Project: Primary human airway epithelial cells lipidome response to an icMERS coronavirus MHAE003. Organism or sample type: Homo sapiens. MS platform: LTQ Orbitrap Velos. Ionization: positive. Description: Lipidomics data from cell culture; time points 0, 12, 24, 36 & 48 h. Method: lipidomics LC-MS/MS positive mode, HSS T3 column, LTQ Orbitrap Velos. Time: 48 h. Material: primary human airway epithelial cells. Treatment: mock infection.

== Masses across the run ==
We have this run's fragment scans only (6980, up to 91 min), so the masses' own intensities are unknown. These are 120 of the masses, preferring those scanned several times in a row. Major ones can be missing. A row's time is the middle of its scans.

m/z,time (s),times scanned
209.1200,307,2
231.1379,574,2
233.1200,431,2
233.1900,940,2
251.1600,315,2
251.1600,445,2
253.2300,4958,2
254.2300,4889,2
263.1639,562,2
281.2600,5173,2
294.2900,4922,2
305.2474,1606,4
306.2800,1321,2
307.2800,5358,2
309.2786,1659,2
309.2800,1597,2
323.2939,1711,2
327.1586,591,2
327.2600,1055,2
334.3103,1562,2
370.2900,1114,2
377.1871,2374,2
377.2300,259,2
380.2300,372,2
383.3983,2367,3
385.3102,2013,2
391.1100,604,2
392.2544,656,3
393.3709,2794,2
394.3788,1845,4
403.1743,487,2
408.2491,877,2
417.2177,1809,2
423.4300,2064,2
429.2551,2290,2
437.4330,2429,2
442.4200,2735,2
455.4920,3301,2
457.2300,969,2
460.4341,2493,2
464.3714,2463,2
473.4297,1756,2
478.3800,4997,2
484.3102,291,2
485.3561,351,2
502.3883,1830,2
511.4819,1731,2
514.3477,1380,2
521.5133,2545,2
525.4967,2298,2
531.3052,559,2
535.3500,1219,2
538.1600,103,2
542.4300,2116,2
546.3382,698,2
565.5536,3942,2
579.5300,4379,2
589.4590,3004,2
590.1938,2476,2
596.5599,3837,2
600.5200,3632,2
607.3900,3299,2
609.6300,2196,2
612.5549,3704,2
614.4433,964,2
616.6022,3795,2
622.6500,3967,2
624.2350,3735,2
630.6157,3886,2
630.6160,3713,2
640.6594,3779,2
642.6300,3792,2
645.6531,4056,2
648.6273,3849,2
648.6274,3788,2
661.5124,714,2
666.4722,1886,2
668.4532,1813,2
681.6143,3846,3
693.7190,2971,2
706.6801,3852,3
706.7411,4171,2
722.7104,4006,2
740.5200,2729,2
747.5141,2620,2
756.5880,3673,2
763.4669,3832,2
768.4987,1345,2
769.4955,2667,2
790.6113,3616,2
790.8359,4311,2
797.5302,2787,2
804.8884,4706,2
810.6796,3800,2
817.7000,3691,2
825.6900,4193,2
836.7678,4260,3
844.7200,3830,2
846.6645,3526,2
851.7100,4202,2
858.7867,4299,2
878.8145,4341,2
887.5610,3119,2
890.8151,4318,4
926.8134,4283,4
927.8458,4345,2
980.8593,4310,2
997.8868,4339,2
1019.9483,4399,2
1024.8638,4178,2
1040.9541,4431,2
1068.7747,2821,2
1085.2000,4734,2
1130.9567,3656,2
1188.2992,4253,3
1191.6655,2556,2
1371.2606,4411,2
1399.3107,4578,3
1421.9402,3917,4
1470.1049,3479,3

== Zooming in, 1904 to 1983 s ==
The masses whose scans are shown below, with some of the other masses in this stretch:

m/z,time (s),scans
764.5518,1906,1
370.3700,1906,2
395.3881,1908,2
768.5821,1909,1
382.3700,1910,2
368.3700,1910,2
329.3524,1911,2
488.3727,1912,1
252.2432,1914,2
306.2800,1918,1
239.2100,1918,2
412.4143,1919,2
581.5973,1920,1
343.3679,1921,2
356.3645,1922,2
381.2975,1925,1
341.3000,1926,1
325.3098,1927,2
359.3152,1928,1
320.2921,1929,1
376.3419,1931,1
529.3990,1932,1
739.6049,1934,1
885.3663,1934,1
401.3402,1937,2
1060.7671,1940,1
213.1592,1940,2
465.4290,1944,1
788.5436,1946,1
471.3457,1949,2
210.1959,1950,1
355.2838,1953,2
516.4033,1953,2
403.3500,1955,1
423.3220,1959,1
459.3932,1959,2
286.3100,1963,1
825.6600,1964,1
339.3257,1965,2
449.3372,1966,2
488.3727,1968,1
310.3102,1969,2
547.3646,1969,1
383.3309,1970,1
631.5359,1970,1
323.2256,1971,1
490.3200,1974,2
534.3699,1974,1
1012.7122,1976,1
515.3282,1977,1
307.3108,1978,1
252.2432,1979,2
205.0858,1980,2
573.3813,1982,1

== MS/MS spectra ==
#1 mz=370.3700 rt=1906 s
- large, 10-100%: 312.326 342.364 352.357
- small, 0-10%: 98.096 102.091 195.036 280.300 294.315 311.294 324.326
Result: C23H48NO2+; most likely C23H47NO2 as [M+H]+. No structure assigned.
Assigned peaks: 352.357 = C23H46NO+ (loss of H2O); 312.326 = C20H42NO+ (loss of C3H6O); 311.294 = C20H39O2+ (loss of C3H9N); 294.315 = C20H40N+ (loss of C3H8O2); 280.300 = C19H38N+ (loss of C4H10O2)

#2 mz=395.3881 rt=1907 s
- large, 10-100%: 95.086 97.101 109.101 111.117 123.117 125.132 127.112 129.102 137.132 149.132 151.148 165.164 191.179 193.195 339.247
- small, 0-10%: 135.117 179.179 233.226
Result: Best formula C26H50O2 as [M+H]+; not identified further.
Assigned peaks: 193.195 = C14H25+; 191.179 = C14H23+; 179.179 = C13H23+; 165.164 = C12H21+; 151.148 = C11H19+; 149.132 = C11H17+; 137.132 = C10H17+; 135.117 = C10H15+; 127.112 = C8H15O+; 125.132 = C9H17+; 123.117 = C9H15+; 111.117 = C8H15+; 109.101 = C8H13+; 97.101 = C7H13+; 95.086 = C7H11+

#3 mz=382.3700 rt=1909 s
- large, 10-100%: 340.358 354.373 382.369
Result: The ion is C24H48NO2+.
Assigned peaks: 382.369 = C24H48NO2+ precursor; 354.373 = C23H48NO+ (loss of CO); 340.358 = C22H46NO+ (loss of C2H2O)

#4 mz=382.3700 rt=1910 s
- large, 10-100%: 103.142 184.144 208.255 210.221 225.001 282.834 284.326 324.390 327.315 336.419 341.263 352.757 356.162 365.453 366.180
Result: The ion is C24H48NO2+. A better scan would help confirm this. Some main peaks are unassigned, so the spectrum may be mixed.

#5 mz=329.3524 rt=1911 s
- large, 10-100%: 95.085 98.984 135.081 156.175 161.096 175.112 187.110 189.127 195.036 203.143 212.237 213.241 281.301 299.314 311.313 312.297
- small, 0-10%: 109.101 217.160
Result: Fragments with one fitting formula: 156.175 C10H22N+, 109.101 C8H13+, 95.085 C7H11+. No formula scored well. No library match.

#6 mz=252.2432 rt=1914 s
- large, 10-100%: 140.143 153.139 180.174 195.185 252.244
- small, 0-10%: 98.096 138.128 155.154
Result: C15H30N3+; most likely C15H29N3 as [M+H]+. No structure assigned.
Assigned peaks: 252.244 = C15H30N3+ precursor; 195.185 = C12H23N2+ (loss of C3H7N); 180.174 = C12H22N+ (loss of C3H8N2); 155.154 = C9H19N2+ (loss of C6H11N); 153.139 = C9H17N2+ (loss of C6H13N); 140.143 = C9H18N+ (loss of C6H12N2); 138.128 = C9H16N+ (loss of C6H14N2); 98.096 = C6H12N+ (loss of C9H18N2)

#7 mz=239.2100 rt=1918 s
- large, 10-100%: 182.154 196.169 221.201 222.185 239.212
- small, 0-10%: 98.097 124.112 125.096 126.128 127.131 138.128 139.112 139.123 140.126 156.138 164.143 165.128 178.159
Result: The ion is C14H27N2O+.
Assigned peaks: 239.212 = C14H27N2O+ precursor; 222.185 = C14H24NO+ (loss of NH3); 221.201 = C14H25N2+ (loss of H2O); 196.169 = C12H22NO+ (loss of C2H5N); 182.154 = C11H20NO+ (loss of C3H7N); 178.159 = C12H20N+ (loss of C2H7NO); 165.128 = C11H17O+ (loss of C3H10N2); 164.143 = C11H18N+ (loss of C3H9NO); 139.123 = C8H15N2+ (loss of C6H12O); 139.112 = C9H15O+ (loss of C5H12N2); 138.128 = C9H16N+ (loss of C5H11NO); 126.128 = C8H16N+ (loss of C6H11NO); 125.096 = C8H13O+ (loss of C6H14N2); 124.112 = C8H14N+ (loss of C6H13NO); 98.097 = C6H12N+ (loss of C8H15NO)

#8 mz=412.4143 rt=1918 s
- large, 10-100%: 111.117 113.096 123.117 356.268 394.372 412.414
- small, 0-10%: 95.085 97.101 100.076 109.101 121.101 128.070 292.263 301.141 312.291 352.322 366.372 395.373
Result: Ion formula probably C26H54NO2+. A better scan would help confirm this.
Assigned peaks: 412.414 = C26H54NO2+ precursor; 366.372 = C24H48NO+ (loss of C2H6O); 312.291 = C19H38NO2+ (loss of C7H16); 123.117 = C9H15+; 121.101 = C9H13+; 113.096 = C7H13O+; 111.117 = C8H15+; 109.101 = C8H13+; 100.076 = C5H10NO+; 97.101 = C7H13+; 95.085 = C7H11+

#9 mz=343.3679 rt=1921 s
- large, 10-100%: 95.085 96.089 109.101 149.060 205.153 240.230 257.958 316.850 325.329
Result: Fragments with one fitting formula: 109.101 C8H13+, 95.085 C7H11+. No formula scored well. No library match.

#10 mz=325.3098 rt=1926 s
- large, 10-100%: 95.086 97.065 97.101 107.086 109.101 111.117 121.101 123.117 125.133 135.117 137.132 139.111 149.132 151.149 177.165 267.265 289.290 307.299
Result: C21H41O2+; most likely C21H40O2 as [M+H]+. No structure assigned.
Assigned peaks: 307.299 = C21H39O+ (loss of H2O); 289.290 = C21H37+ (loss of 2 H2O); 177.165 = C13H21+; 151.149 = C11H19+ (loss of C10H22O2); 149.132 = C11H17+; 139.111 = C9H15O+ (loss of C12H26O); 137.132 = C10H17+ (loss of C11H24O2); 135.117 = C10H15+; 125.133 = C9H17+; 123.117 = C9H15+; 121.101 = C9H13+; 111.117 = C8H15+; 109.101 = C8H13+; 107.086 = C8H11+; 97.101 = C7H13+; 97.065 = C6H9O+; 95.086 = C7H11+

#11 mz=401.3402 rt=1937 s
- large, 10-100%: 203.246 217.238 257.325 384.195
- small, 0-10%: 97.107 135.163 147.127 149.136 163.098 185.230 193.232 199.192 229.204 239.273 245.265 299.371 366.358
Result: The ion is C27H45O2+. A better scan would help confirm this. Some main peaks are unassigned, so the spectrum may be mixed.

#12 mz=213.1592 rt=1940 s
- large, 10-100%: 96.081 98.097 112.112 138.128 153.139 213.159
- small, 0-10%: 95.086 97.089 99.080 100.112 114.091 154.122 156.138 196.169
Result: C11H21N2O2+; most likely C11H20N2O2 as [M+H]+. No structure assigned.
Assigned peaks: 213.159 = C11H21N2O2+ precursor; 156.138 = C9H18NO+ (loss of C2H3NO); 153.139 = C9H17N2+ (loss of C2H4O2); 138.128 = C9H16N+ (loss of C2H5NO2); 114.091 = C6H12NO+ (loss of C5H9NO); 112.112 = C7H14N+ (loss of C4H7NO2); 100.112 = C6H14N+ (loss of C5H7NO2); 98.097 = C6H12N+ (loss of C5H9NO2); 96.081 = C6H10N+ (loss of C5H11NO2)

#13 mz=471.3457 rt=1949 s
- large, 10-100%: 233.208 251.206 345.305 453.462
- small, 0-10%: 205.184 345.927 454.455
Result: Ion formula probably C30H47O4+. A better scan would help confirm this. Some main peaks are unassigned, so the spectrum may be mixed.

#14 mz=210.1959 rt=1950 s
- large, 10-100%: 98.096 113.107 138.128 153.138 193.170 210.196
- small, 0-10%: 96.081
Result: C12H24N3+; most likely C12H23N3 as [M+H]+. No structure assigned.
Assigned peaks: 210.196 = C12H24N3+ precursor; 193.170 = C12H21N2+ (loss of NH3); 153.138 = C9H17N2+ (loss of C3H7N); 138.128 = C9H16N+ (loss of C3H8N2); 113.107 = C6H13N2+ (loss of C6H11N); 98.096 = C6H12N+ (loss of C6H12N2); 96.081 = C6H10N+ (loss of C6H14N2)

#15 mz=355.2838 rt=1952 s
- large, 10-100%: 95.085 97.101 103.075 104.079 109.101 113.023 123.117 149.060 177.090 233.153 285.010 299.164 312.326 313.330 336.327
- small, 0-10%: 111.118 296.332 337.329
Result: Fragments with one fitting formula: 123.117 C9H15+, 113.023 C5H5O3+, 111.118 C8H15+, 109.101 C8H13+, 97.101 C7H13+, 95.085 C7H11+. No formula scored well. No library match.

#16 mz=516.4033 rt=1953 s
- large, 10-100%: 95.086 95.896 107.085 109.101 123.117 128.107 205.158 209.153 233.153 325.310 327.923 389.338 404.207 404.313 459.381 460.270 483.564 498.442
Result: Ion formula probably C32H54NO4+.
Assigned peaks: 459.381 = C30H51O3+ (loss of C2H3NO); 404.313 = C25H42NO3+ (loss of C7H12O); 389.338 = C26H45O2+ (loss of C6H9NO2); 325.310 = C21H41O2+ (loss of C11H13NO2); 233.153 = C15H21O2+; 209.153 = C13H21O2+; 205.158 = C14H21O+; 128.107 = C7H14NO+; 123.117 = C9H15+; 109.101 = C8H13+; 107.085 = C8H11+; 95.086 = C7H11+

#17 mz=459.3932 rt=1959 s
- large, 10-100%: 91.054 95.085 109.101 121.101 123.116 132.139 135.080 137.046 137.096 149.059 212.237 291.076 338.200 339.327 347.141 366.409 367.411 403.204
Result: Fragments with one fitting formula: 132.139 C7H18NO+, 123.116 C9H15+, 121.101 C9H13+, 109.101 C8H13+, 95.085 C7H11+, 91.054 C7H7+. Possible markers: 91.054 (benzyl or tropylium). No formula scored well. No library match.

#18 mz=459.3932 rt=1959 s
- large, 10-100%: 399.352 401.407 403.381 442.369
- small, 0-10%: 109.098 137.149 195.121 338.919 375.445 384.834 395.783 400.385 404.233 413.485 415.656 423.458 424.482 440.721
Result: Ion formula probably C29H51N2O2+.
Assigned peaks: 442.369 = C29H48NO2+ (loss of NH3); 403.381 = C27H49NO+•; 399.352 = C27H45NO+•

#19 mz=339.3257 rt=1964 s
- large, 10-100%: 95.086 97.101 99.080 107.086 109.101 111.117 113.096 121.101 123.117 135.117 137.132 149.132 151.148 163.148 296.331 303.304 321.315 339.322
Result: C22H42O2, [M+H]+: FA 22:1 or an isomer (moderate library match).
Assigned peaks: 339.322 = C22H43O2+ precursor; 321.315 = C22H41O+ (loss of H2O); 303.304 = C22H39+ (loss of 2 H2O); 163.148 = C12H19+; 151.148 = C11H19+ (loss of C11H24O2); 149.132 = C11H17+; 137.132 = C10H17+; 135.117 = C10H15+; 123.117 = C9H15+; 121.101 = C9H13+; 113.096 = C7H13O+; 111.117 = C8H15+; 109.101 = C8H13+; 107.086 = C8H11+; 99.080 = C6H11O+; 97.101 = C7H13+; 95.086 = C7H11+

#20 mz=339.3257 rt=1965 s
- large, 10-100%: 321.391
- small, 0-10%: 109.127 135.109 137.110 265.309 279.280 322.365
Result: The ion is C22H43O2+. A better scan would help confirm this. Some main peaks are unassigned, so the spectrum may be mixed.

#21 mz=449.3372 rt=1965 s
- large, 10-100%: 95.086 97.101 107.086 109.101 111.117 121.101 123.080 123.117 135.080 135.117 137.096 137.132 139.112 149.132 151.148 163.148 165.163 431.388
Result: Fragments with one fitting formula: 165.163 C12H21+, 163.148 C12H19+, 151.148 C11H19+, 149.132 C11H17+, 137.132 C10H17+, 135.117 C10H15+, 123.117 C9H15+, 121.101 C9H13+, 111.117 C8H15+, 109.101 C8H13+, 107.086 C8H11+, 97.101 C7H13+, 95.086 C7H11+. Candidate ion formulas, none certain: C26H45N2O4+, score 0.38; C31H45O2+, score 0.10. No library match.

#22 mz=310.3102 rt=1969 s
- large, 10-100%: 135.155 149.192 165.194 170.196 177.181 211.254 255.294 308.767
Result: Ion formula probably C20H40NO+. A better scan would help confirm this. Some main peaks are unassigned, so the spectrum may be mixed.

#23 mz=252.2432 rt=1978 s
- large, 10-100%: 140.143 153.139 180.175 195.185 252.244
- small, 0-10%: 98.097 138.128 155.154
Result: C15H30N3+; most likely C15H29N3 as [M+H]+. No structure assigned.
Assigned peaks: 252.244 = C15H30N3+ precursor; 195.185 = C12H23N2+ (loss of C3H7N); 180.175 = C12H22N+ (loss of C3H8N2); 155.154 = C9H19N2+ (loss of C6H11N); 153.139 = C9H17N2+ (loss of C6H13N); 140.143 = C9H18N+ (loss of C6H12N2); 138.128 = C9H16N+ (loss of C6H14N2); 98.097 = C6H12N+ (loss of C9H18N2)

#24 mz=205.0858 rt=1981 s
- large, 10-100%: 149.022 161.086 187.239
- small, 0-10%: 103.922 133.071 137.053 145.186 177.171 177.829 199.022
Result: Ion formula probably C12H13O3+.
Assigned peaks: 149.022 = C8H5O3+ (loss of C4H8)

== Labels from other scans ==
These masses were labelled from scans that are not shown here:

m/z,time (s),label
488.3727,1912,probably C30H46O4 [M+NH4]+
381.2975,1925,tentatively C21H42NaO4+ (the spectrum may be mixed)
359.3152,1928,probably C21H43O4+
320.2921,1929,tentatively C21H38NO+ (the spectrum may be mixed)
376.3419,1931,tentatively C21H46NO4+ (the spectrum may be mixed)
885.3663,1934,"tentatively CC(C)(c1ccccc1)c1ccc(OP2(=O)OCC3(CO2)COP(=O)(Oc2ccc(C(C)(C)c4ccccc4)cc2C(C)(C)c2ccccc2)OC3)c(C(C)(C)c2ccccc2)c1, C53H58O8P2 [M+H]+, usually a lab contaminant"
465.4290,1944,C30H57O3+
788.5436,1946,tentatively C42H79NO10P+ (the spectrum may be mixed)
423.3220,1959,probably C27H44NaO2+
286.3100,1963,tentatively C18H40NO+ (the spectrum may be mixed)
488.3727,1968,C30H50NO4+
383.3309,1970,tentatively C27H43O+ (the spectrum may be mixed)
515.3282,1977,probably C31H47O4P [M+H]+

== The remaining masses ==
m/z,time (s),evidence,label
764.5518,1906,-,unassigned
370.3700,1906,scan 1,probably C23H47NO2 [M+H]+
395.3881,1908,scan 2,probably C26H50O2 [M+H]+
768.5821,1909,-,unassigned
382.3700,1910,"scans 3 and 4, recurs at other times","C24H48NO2+ (perhaps background, or a peak's tail)"
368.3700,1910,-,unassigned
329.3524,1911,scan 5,unassigned
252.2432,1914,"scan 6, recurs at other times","probably C15H29N3 [M+H]+ (perhaps background, or a peak's tail)"
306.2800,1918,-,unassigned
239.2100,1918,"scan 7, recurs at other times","C14H27N2O+ (perhaps background, or a peak's tail)"
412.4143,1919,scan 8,tentatively C26H54NO2+
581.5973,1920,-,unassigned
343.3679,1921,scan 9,unassigned
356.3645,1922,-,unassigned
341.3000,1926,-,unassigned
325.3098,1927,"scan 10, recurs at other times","probably C21H40O2 [M+H]+ (perhaps background, or a peak's tail)"
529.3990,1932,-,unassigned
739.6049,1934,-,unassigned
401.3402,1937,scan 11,probably C27H45O2+ (the spectrum may be mixed)
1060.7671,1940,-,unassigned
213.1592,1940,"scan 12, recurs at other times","probably C11H20N2O2 [M+H]+ (perhaps background, or a peak's tail)"
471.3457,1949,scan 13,tentatively C30H47O4+ (the spectrum may be mixed)
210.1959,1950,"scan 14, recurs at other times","probably C12H23N3 [M+H]+ (perhaps background, or a peak's tail)"
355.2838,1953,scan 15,unassigned
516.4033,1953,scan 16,tentatively C32H54NO4+
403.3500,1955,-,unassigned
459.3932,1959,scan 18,tentatively C29H51N2O2+
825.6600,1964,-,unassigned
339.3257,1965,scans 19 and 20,"tentatively FA 22:1 or an isomer, C22H42O2 [M+H]+"
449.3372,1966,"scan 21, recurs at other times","unassigned (perhaps background, or a peak's tail)"
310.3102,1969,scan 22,tentatively C20H40NO+ (the spectrum may be mixed)
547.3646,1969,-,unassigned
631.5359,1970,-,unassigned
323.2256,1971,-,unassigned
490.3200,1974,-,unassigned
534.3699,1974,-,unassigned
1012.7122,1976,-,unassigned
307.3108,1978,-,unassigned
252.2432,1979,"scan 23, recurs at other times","probably C15H29N3 [M+H]+ (perhaps background, or a peak's tail)"
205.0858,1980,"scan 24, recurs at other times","tentatively C12H13O3+ (perhaps background, or a peak's tail)"
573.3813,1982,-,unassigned